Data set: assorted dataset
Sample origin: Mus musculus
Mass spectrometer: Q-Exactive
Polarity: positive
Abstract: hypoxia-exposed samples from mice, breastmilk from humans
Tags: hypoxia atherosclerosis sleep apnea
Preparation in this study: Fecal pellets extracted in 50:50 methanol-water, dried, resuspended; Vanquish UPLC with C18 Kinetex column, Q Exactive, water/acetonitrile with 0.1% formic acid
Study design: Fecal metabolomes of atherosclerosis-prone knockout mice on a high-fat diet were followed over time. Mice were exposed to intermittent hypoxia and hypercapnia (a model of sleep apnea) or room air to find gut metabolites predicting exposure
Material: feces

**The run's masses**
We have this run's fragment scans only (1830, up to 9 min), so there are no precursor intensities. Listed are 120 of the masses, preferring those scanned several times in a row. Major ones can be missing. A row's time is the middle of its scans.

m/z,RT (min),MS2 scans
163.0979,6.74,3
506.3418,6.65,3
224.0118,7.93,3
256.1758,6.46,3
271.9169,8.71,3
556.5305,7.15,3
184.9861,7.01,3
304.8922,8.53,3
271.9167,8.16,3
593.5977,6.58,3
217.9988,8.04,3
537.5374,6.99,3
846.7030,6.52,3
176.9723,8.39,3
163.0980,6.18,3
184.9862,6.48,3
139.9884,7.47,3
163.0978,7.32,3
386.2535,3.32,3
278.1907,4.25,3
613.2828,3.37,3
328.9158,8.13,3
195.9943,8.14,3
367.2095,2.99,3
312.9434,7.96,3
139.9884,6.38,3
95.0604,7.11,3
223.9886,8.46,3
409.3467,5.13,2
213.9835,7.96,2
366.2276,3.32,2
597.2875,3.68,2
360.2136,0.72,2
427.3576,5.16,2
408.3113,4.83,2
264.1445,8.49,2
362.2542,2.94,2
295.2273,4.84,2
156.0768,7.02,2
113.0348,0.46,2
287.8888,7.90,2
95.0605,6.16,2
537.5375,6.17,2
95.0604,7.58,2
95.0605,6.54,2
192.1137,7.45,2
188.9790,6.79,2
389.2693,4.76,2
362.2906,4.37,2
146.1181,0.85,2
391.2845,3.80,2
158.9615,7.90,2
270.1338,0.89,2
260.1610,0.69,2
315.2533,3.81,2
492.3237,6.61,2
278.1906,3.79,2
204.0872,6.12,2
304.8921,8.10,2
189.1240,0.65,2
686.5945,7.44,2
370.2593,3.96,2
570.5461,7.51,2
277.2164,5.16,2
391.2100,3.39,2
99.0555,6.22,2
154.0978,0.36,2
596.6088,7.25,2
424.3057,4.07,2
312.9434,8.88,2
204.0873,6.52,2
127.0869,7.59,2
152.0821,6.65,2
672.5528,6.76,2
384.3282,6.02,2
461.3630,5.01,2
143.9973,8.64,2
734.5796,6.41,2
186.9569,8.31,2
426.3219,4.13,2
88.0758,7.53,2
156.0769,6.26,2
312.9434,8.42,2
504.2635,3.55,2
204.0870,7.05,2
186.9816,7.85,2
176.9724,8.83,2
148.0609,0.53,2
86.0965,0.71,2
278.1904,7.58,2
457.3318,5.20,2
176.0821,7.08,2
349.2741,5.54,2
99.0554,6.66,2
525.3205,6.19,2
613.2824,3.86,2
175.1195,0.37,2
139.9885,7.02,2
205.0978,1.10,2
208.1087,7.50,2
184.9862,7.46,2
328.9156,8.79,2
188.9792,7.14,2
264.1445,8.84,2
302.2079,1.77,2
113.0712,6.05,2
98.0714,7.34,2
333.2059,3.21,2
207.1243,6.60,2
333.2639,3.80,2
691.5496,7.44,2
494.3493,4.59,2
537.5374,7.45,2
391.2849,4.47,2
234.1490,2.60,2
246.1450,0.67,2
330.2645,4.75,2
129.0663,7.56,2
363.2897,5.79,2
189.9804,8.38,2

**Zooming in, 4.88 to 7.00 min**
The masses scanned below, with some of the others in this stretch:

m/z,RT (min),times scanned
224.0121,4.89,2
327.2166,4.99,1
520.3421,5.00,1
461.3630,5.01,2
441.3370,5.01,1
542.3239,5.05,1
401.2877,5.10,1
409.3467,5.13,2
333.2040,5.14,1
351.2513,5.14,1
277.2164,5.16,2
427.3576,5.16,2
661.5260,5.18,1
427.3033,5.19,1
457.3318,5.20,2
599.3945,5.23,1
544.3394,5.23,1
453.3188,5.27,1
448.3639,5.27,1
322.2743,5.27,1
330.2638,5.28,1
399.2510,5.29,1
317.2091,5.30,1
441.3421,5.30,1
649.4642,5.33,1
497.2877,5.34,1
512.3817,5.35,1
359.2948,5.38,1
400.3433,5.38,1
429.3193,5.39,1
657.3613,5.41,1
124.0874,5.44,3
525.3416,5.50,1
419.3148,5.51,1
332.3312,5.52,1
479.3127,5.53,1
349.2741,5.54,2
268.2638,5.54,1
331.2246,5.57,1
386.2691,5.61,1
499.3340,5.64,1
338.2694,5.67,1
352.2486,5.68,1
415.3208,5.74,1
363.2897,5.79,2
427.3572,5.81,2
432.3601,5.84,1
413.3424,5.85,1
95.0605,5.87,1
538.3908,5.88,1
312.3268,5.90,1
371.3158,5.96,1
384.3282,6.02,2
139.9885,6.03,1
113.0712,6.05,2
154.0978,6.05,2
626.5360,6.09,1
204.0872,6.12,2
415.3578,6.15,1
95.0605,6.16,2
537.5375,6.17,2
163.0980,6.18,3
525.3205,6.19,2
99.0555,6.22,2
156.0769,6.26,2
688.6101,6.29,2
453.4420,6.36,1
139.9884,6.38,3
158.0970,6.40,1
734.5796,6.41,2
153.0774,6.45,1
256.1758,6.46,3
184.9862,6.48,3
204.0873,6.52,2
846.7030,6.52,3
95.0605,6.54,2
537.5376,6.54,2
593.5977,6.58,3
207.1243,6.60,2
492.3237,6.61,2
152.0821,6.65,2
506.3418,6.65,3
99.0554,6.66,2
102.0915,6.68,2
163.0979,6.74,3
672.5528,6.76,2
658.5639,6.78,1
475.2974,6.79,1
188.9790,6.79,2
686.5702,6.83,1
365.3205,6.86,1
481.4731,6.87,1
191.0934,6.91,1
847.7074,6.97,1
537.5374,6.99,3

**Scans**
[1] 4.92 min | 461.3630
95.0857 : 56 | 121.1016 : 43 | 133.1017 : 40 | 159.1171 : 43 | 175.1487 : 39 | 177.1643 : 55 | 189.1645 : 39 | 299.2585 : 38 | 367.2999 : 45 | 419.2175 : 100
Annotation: Ion C29H49O4+, likely [M+H]+ of C29H48O4; structure open. (p = 0.77).
Fragment ions:
  95.0857 C7H11+
  121.1016 C9H13+
  133.1017 C10H13+
  159.1171 C12H15+
  175.1487 C13H19+
  177.1643 C13H21+
  189.1645 C14H21+
  299.2585 C18H35O3+
  367.2999 C26H39O+

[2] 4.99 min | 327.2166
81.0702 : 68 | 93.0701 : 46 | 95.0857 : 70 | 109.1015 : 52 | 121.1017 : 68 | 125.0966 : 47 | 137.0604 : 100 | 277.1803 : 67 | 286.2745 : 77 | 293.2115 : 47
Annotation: Ion formula probably C18H31O5+. This scan alone may not settle the call. (p = 0.79).
Fragment ions:
  81.0702 C6H9+
  93.0701 C7H9+
  95.0857 C7H11+
  109.1015 C8H13+
  121.1017 C9H13+
  125.0966 C8H13O+
  137.0604 C8H9O2+
  277.1803 C17H25O3+

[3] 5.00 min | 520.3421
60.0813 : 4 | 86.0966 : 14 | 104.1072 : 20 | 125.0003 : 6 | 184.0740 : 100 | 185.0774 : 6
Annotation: lysophosphatidylcholine; LPC 18:2; C26H50NO7P; [M+H]+. Double-bond position and branching are not determined.
Fragment ions:
  86.0966 C5H12N+
  104.1072 C5H14NO+
  125.0003 C2H6O4P+
  184.0740 C5H15NO4P+

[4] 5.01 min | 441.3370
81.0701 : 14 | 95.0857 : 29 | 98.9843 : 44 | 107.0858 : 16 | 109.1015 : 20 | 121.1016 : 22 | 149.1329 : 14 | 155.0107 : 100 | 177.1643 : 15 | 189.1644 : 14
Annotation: Composition C29H45O3+; not identified further. This scan alone may not settle the call. (p = 0.98).
Fragment ions:
  81.0701 C6H9+
  95.0857 C7H11+
  107.0858 C8H11+
  109.1015 C8H13+
  121.1016 C9H13+
  149.1329 C11H17+
  177.1643 C13H21+
  189.1644 C14H21+

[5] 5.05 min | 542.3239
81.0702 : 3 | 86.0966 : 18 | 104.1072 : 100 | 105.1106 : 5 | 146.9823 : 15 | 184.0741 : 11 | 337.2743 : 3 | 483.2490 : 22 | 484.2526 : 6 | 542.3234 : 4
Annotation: Comes out with scan 3, and together they fit one molecule, C26H50NO7P, as [M+H]+ there and [M+Na]+ here. That would make the ion C26H50NNaO7P+.
Fragment ions:
  86.0966 C5H12N+
  104.1072 C5H14NO+
  146.9823 C2H5NaO4P+
  483.2490 C23H41NaO7P+
  542.3234 C26H50NNaO7P+ precursor

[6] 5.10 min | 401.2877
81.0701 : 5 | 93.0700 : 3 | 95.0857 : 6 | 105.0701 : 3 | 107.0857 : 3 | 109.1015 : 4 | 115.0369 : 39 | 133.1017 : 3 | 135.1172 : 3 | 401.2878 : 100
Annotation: Ion formula probably C20H42NaO6+. (p = 0.50).
Fragment ions:
  81.0701 C6H9+
  93.0700 C7H9+
  95.0857 C7H11+
  105.0701 C8H9+
  107.0857 C8H11+
  109.1015 C8H13+
  115.0369 C3H8NaO3+
  133.1017 C10H13+
  135.1172 C10H15+
  401.2878 C20H42NaO6+ precursor

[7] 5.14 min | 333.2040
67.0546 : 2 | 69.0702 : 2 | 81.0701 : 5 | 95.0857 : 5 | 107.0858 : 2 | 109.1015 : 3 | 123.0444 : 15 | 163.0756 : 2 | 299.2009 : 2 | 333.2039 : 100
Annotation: Ion C18H30NaO4+, likely [M+Na]+ of C18H30O4; structure open. Another ion of the same compound would help confirm this. (p = 0.72).
Fragment ions:
  67.0546 C5H7+
  69.0702 C5H9+
  81.0701 C6H9+
  95.0857 C7H11+
  107.0858 C8H11+
  109.1015 C8H13+
  123.0444 C7H7O2+
  163.0756 C10H11O2+
  333.2039 C18H30NaO4+ precursor

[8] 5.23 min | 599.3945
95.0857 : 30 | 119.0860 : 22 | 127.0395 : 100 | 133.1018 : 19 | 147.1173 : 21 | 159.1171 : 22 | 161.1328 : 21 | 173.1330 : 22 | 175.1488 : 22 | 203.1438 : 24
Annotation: Fragments with one fitting formula: 173.1330 C13H17+, 161.1328 C12H17+, 159.1171 C12H15+, 147.1173 C11H15+, 133.1018 C10H13+, 127.0395 C6H7O3+, 119.0860 C9H11+, 95.0857 C7H11+.

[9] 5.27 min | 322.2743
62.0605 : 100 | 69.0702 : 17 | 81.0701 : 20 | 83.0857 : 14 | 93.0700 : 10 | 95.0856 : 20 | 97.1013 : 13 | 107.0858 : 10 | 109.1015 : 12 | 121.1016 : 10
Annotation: Tentatively the lipid NAE 18:3 (C20H35NO2, [M+H]+). (p = 0.95).
Fragment ions:
  62.0605 C2H8NO+
  69.0702 C5H9+
  81.0701 C6H9+
  83.0857 C6H11+
  93.0700 C7H9+
  95.0856 C7H11+
  97.1013 C7H13+
  107.0858 C8H11+
  109.1015 C8H13+
  121.1016 C9H13+

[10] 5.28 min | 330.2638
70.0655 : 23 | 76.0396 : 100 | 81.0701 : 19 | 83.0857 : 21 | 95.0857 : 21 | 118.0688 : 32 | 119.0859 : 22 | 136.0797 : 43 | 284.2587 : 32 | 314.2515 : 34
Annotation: [M+H]+ of C18H35NO4; a weak lead is 3-hydroxyhexadecanoyl glycine, CCCCCCCCCCCCCC(O)CC(=O)NCC(=O)O or something close to it. (p = 0.58). Class: Carboxylic acids and derivatives.
Fragment ions:
  70.0655 C4H8N+
  76.0396 C2H6NO2+
  81.0701 C6H9+
  83.0857 C6H11+
  95.0857 C7H11+
  119.0859 C9H11+
  284.2587 C17H34NO2+

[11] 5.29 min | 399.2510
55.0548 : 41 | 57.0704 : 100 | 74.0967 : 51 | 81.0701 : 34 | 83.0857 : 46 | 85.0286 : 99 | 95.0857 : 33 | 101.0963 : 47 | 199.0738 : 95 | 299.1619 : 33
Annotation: Likely Tri(butoxyethyl)phosphate, CCCCOCCOP(=O)(OCCOCCCC)OCCOCCCC (C18H39O7P, [M+H]+). (p = 0.83).
Chance of each structure for C18H39O7P [M+H]+:
  0.83 Tri(butoxyethyl)phosphate, CCCCOCCOP(=O)(OCCOCCCC)OCCOCCCC
  0.17 something else
Fragment ions:
  55.0548 C4H7+
  57.0704 C4H9+ (piece *CCCC)
  81.0701 C6H9+
  83.0857 C6H11+
  85.0286 C4H5O2+
  95.0857 C7H11+
  101.0963 C6H13O+ (piece *CCOCCCC)
  199.0738 C6H16O5P+
  299.1619 C12H28O6P+ (piece *OP(=O)(OCCOCCCC)OCCOCCCC)

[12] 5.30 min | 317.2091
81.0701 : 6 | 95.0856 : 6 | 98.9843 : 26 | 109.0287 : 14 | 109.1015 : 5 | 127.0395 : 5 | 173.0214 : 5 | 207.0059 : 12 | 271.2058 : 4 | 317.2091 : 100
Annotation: Ion C18H30NaO3+, likely [M+Na]+ of C18H30O3; structure open. (p = 0.77).
Fragment ions:
  81.0701 C6H9+
  95.0856 C7H11+
  109.0287 C6H5O2+
  109.1015 C8H13+
  127.0395 C6H7O3+
  317.2091 C18H30NaO3+ precursor

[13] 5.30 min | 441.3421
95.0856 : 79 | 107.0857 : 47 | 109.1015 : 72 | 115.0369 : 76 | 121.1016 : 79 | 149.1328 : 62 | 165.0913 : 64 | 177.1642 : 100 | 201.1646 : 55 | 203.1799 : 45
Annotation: Fragments with one fitting formula: 149.1328 C11H17+, 121.1016 C9H13+, 109.1015 C8H13+, 107.0857 C8H11+, 95.0856 C7H11+.

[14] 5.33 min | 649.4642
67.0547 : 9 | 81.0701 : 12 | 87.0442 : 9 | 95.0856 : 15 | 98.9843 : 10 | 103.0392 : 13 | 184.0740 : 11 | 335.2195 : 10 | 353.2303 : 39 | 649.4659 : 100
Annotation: Fragments with one fitting formula: 103.0392 C4H7O3+, 95.0856 C7H11+, 87.0442 C4H7O2+, 81.0701 C6H9+, 67.0547 C5H7+.

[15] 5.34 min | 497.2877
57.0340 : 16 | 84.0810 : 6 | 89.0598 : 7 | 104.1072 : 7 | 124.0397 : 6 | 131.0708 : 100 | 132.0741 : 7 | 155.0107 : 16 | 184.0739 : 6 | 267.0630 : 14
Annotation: Ion formula probably C23H46O9P+.
Fragment ions:
  57.0340 C3H5O+
  89.0598 C4H9O2+
  131.0708 C6H11O3+
  155.0107 C3H8O5P+
  267.0630 C9H16O7P+

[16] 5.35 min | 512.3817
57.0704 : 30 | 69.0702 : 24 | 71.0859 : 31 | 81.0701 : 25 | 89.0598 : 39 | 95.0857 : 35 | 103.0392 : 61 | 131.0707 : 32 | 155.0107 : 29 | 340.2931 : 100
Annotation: Ion C25H54NO9+, likely [M+NH4]+ of C25H50O9; structure open. This scan alone may not settle the call. (p = 0.75).
Fragment ions:
  57.0704 C4H9+
  69.0702 C5H9+
  71.0859 C5H11+
  81.0701 C6H9+
  89.0598 C4H9O2+
  95.0857 C7H11+
  103.0392 C4H7O3+
  131.0707 C6H11O3+

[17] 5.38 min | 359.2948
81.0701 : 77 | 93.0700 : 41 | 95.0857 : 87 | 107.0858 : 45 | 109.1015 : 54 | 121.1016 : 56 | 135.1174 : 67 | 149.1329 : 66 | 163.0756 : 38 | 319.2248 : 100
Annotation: [M+H-H2O]+ of C24H40O3; best candidate, uncertain: Lithocholic acid, CC(CCC(=O)O)C1CCC2C3CCC4CC(O)CCC4(C)C3CCC12C. (p = 0.58). Class: Steroids and steroid derivatives.
Chance of each structure for C24H40O3 [M+H-H2O]+:
  0.58 Lithocholic acid, CC(CCC(=O)O)C1CCC2C3CCC4CC(O)CCC4(C)C3CCC12C
  0.04 CC(CCC(=O)O)C1CCC2C3CCC4CCCC(O)C4(C)C3CCC12C
  0.03 7alpha-Hydroxy-5beta-cholan-24-oic Acid, CC(CCC(=O)O)C1CCC2C3C(O)CC4CCCCC4(C)C3CCC12C
  0.35 something else
Fragment ions:
  81.0701 C6H9+
  93.0700 C7H9+
  95.0857 C7H11+
  107.0858 C8H11+
  109.1015 C8H13+
  121.1016 C9H13+
  135.1174 C10H15+
  149.1329 C11H17+
  163.0756 C10H11O2+

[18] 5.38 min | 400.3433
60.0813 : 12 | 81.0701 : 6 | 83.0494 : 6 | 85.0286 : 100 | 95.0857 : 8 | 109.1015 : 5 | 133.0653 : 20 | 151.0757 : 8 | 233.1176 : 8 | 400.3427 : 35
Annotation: Level 3: CAR 16:0 | C23H45NO4 | [M+H]+. The spectrum gives chain length, not branching or attachment site.
Fragment ions:
  60.0813 C3H10N+
  81.0701 C6H9+
  83.0494 C5H7O+
  85.0286 C4H5O2+
  95.0857 C7H11+
  109.1015 C8H13+
  133.0653 C9H9O+
  151.0757 C9H11O2+
  400.3427 C23H46NO4+ precursor

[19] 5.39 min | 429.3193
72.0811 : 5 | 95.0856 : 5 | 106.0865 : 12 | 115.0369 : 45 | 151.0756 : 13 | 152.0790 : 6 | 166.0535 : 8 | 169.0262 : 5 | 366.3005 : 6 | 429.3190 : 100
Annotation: Fragments with one fitting formula: 106.0865 C4H12NO2+, 95.0856 C7H11+, 72.0811 C4H10N+.

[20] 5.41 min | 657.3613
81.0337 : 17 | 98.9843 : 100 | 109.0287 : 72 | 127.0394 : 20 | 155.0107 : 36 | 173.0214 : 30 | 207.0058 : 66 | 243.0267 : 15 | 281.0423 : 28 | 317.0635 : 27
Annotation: Fragments with one fitting formula: 127.0394 C6H7O3+, 109.0287 C6H5O2+, 81.0337 C5H5O+. Ranked ion formulas (unconfirmed): C30H58O13P+ 0.31; C35H54NaO10+ 0.13.

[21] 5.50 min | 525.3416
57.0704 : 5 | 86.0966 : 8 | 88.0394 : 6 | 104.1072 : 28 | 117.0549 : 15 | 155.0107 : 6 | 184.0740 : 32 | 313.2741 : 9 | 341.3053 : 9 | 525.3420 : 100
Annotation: Fragments with one fitting formula: 117.0549 C5H9O3+, 104.1072 C5H14NO+, 88.0394 C3H6NO2+, 86.0966 C5H12N+, 57.0704 C4H9+. Commonly read as 104.1072 (choline), though other structures fit.

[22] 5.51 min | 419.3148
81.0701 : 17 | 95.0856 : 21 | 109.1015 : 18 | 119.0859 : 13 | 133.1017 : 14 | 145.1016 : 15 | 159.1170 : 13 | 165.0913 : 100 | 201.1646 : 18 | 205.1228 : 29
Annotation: Ion C26H43O4+, likely [M+H]+ of C26H42O4; structure open. (p = 0.74).
Chance of each structure for C26H42O4 [M+H]+:
  0.23 11'-Carboxy-alpha-chromanol, Cc1c(C)c2c(c(C)c1O)CCC(C)(CCCC(C)CCCC(C)CCC(=O)O)O2
  0.04 CCCCCCCCCCCCC1(C)CCc2c(c(C)c(C)c(OC)c2C(=O)O)O1
  0.73 something else
Fragment ions:
  81.0701 C6H9+
  95.0856 C7H11+
  109.1015 C8H13+
  119.0859 C9H11+
  133.1017 C10H13+
  145.1016 C11H13+
  159.1170 C12H15+
  165.0913 C10H13O2+
  201.1646 C15H21+
  205.1228 C13H17O2+

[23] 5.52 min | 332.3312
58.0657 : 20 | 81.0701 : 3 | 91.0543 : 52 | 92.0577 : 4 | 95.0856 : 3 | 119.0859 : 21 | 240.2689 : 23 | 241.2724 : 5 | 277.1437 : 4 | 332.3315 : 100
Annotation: [M]+ of C23H42N; probably Benzyl-dimethyl-tetradecylammonium, CCCCCCCCCCCCCC[N+](C)(C)Cc1ccccc1 or a near isomer. (p = 0.89). Class: Benzene and substituted derivatives.
Fragment ions:
  58.0657 C3H8N+
  81.0701 C6H9+
  91.0543 C7H7+
  95.0856 C7H11+
  119.0859 C9H11+
  240.2689 C16H34N+
  332.3315 C23H42N+ precursor

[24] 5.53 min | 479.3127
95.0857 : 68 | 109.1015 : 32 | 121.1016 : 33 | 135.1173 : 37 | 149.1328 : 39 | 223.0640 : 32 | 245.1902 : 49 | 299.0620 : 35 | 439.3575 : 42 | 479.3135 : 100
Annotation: Fragments with one fitting formula: 149.1328 C11H17+, 135.1173 C10H15+, 121.1016 C9H13+, 109.1015 C8H13+, 95.0857 C7H11+.

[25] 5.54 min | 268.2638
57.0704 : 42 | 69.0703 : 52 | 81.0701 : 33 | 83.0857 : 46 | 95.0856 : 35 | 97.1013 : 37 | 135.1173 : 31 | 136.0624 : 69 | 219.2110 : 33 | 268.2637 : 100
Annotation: Ion formula probably C17H34NO+. (p = 0.88).
Fragment ions:
  57.0704 C4H9+
  69.0703 C5H9+
  81.0701 C6H9+
  83.0857 C6H11+
  95.0856 C7H11+
  97.1013 C7H13+
  135.1173 C10H15+
  219.2110 C16H27+
  268.2637 C17H34NO+ precursor

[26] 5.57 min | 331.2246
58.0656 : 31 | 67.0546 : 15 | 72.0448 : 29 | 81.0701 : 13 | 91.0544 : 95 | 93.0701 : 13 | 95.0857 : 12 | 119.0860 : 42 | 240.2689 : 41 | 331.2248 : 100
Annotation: Tentatively the lipid FA 18:3;O methyl ester (C19H32O3, [M+Na]+). Another ion of the same compound would help confirm this. (p = 0.59).
Fragment ions:
  67.0546 C5H7+
  81.0701 C6H9+
  91.0544 C7H7+
  93.0701 C7H9+
  95.0857 C7H11+
  119.0860 C9H11+
  331.2248 C19H32NaO3+ precursor

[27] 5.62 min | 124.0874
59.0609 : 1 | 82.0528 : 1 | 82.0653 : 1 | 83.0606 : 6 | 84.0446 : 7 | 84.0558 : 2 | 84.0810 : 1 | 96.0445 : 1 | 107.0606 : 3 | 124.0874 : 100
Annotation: Composition C6H10N3+; not identified further. (p = 1.00). Class: Diazines.
Fragment ions:
  59.0609 C2H7N2+
  82.0653 C5H8N+
  83.0606 C4H7N2+
  84.0558 C3H6N3+
  84.0810 C5H10N+
  107.0606 C6H7N2+
  124.0874 C6H10N3+ precursor

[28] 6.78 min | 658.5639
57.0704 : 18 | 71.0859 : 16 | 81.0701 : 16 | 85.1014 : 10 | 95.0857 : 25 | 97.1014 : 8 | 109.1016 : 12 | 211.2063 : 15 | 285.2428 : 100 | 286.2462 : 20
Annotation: Ion C38H76NO7+, likely [M+NH4]+ of C38H72O7; structure open. (p = 0.77). Class: Glycerolipids.
Fragment ions:
  57.0704 C4H9+
  71.0859 C5H11+
  81.0701 C6H9+
  85.1014 C6H13+
  95.0857 C7H11+
  97.1014 C7H13+
  109.1016 C8H13+
  211.2063 C14H27O+
  285.2428 C17H33O3+

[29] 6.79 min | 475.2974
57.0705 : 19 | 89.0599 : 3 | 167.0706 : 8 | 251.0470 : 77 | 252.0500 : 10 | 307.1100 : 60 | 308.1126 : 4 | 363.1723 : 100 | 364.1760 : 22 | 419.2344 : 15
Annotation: Ion C28H44O4P+, likely [M+H]+ of C28H43O4P; structure open. (p = 0.89). Class: Organic phosphoric acids and derivatives.
Fragment ions:
  57.0705 C4H9+
  251.0470 C12H12O4P+
  307.1100 C16H20O4P+
  363.1723 C20H28O4P+
  419.2344 C24H36O4P+

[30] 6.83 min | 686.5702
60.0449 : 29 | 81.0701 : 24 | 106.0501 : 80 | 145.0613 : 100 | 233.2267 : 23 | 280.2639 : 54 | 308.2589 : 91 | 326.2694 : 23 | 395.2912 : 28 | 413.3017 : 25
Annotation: Fragments with one fitting formula: 145.0613 C5H9N2O3+, 106.0501 C3H8NO3+, 81.0701 C6H9+, 60.0449 C2H6NO+. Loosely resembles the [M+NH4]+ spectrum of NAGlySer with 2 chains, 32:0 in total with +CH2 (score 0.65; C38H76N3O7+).

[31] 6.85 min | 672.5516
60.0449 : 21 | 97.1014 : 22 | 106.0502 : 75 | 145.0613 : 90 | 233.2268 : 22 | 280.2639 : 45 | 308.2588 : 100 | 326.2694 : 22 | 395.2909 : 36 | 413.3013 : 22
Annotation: [M+NH4]+ of C37H70N2O7; a weak lead is CC(C)CCCCCCCCCCCC(=O)OC(CCCCCCCCCCCC(C)C)CC(=O)NCC(=O)NC(CO)C(=O)O or something close to it. (p = 0.52). Class: Carboxylic acids and derivatives.
Chance of each structure for C37H70N2O7 [M+NH4]+:
  0.20 CC(C)CCCCCCCCCCCC(=O)OC(CCCCCCCCCCCC(C)C)CC(=O)NCC(=O)NC(CO)C(=O)O
  0.80 something else
Fragment ions:
  60.0449 C2H6NO+
  97.1014 C7H13+
  106.0502 C3H8NO3+
  145.0613 C5H9N2O3+
  233.2268 C17H29+
  280.2639 C18H34NO+
  308.2588 C19H34NO2+
  326.2694 C19H36NO3+
  413.3013 C22H41N2O5+

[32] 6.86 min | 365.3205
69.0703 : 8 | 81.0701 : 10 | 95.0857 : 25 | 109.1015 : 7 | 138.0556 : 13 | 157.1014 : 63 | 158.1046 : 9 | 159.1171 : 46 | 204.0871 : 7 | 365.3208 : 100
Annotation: Ion formula probably C27H41+. (p = 0.78).
Fragment ions:
  69.0703 C5H9+
  81.0701 C6H9+
  95.0857 C7H11+
  109.1015 C8H13+
  157.1014 C12H13+
  159.1171 C12H15+
  365.3208 C27H41+ precursor

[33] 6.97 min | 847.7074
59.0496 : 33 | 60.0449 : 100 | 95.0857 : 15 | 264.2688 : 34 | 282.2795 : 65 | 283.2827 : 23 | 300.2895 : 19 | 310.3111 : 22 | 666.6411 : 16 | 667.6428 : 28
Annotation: Likely the lipid HexCer 42:0;O4 (C48H95NO10, [M+H]+). What was isolated is the M+1 isotope of that ion. (p = 0.76)

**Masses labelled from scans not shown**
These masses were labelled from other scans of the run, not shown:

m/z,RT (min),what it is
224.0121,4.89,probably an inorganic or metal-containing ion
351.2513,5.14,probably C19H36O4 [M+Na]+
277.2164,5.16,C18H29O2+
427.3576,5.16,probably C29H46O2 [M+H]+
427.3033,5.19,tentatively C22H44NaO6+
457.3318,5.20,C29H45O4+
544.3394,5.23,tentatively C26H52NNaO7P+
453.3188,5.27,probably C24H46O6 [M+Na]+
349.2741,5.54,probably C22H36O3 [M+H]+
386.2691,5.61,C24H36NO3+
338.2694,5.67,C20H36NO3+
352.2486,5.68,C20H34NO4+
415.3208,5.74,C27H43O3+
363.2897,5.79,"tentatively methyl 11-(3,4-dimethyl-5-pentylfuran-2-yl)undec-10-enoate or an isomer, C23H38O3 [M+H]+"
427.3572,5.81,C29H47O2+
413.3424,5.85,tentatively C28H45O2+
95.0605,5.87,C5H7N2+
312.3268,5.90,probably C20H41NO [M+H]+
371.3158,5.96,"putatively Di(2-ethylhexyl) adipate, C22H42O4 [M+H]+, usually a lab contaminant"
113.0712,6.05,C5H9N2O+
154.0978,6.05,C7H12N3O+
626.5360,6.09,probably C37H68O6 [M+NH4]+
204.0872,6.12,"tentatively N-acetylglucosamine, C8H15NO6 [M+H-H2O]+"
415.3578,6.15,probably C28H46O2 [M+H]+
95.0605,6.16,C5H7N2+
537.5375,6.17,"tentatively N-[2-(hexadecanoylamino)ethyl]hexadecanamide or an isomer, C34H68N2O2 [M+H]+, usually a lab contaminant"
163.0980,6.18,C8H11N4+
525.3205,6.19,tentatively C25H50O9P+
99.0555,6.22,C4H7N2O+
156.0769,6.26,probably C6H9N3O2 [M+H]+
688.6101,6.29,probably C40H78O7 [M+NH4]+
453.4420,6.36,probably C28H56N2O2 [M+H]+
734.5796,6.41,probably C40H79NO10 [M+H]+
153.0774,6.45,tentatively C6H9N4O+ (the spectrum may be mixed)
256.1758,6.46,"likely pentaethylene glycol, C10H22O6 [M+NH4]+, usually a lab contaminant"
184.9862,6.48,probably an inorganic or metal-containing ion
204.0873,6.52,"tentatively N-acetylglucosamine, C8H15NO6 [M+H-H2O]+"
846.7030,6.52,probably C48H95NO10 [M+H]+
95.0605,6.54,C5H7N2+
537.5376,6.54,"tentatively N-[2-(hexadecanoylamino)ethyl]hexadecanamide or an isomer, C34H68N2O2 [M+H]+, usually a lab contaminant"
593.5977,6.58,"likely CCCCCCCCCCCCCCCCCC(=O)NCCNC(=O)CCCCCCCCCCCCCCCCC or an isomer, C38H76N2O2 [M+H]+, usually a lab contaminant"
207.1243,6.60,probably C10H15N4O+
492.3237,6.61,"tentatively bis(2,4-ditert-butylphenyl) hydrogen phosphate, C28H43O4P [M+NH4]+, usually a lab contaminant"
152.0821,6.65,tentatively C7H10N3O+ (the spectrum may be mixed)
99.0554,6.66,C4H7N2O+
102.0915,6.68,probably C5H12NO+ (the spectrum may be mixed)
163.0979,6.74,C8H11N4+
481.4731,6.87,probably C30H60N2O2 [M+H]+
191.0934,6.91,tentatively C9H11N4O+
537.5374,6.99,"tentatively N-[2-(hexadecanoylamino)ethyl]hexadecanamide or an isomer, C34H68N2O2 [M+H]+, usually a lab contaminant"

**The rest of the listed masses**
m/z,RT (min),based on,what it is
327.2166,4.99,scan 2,tentatively C18H31O5+
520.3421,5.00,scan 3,"LPC 18:2, C26H50NO7P [M+H]+"
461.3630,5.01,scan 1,probably C29H48O4 [M+H]+
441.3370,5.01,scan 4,probably C29H45O3+
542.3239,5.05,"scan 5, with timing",probably [M+Na]+ of the molecule that gives 520.3421 (LPC 18:2)
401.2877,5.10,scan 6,tentatively C20H42NaO6+
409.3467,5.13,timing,probably [M+H-H2O]+ of the molecule that gives 427.3576 (C29H46O2)
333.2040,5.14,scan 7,probably C18H30O4 [M+Na]+
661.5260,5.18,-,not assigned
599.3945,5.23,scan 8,not assigned
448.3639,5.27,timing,probably [M+NH4]+ of the molecule that gives 453.3188 (C24H46O6)
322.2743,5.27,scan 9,"tentatively NAE 18:3, C20H35NO2 [M+H]+"
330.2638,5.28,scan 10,"tentatively 3-hydroxyhexadecanoyl glycine or an isomer, C18H35NO4 [M+H]+"
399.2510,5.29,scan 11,"likely Tri(butoxyethyl)phosphate, C18H39O7P [M+H]+, usually a lab contaminant"
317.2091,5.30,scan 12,probably C18H30O3 [M+Na]+
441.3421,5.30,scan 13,not assigned
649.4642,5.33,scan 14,not assigned
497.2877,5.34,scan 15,tentatively C23H46O9P+
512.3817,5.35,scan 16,probably C25H50O9 [M+NH4]+
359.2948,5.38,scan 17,"tentatively Lithocholic acid, C24H40O3 [M+H-H2O]+"
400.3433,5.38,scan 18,"CAR 16:0, C23H45NO4 [M+H]+"
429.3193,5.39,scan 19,not assigned
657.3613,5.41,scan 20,not assigned
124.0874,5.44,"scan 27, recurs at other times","C6H10N3+ (perhaps background, or a peak's tail)"
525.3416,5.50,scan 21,not assigned
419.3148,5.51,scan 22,probably C26H42O4 [M+H]+
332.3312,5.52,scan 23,"likely Benzyl-dimethyl-tetradecylammonium or an isomer, C23H42N [M]+, usually a lab contaminant"
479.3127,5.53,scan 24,not assigned
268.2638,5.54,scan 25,tentatively C17H34NO+
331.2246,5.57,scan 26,"tentatively FA 18:3;O methyl ester, C19H32O3 [M+Na]+"
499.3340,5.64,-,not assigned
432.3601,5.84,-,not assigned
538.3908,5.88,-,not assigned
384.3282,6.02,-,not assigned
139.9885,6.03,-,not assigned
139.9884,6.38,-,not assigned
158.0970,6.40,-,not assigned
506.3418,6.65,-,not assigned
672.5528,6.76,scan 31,"tentatively CC(C)CCCCCCCCCCCC(=O)OC(CCCCCCCCCCCC(C)C)CC(=O)NCC(=O)NC(CO)C(=O)O or an isomer, C37H70N2O7 [M+NH4]+"
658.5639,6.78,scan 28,probably C38H72O7 [M+NH4]+
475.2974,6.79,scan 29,probably C28H43O4P [M+H]+
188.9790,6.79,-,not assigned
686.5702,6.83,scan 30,not assigned
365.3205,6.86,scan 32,tentatively C27H41+
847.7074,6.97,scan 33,perhaps an isotope peak of C48H96NO10+

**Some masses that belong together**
- At 5.00 min, 2 masses probably come from one molecule, LPC 18:2 (C26H50NO7P): 520.3421 [M+H]+ and 542.3239 [M+Na]+.
- At 5.16 min, 2 masses probably come from one molecule, C29H46O2: 427.3576 [M+H]+ and 409.3467 [M+H-H2O]+.
- At 5.27 min, 2 masses probably come from one molecule, C24H46O6: 453.3188 [M+Na]+ and 448.3639 [M+NH4]+.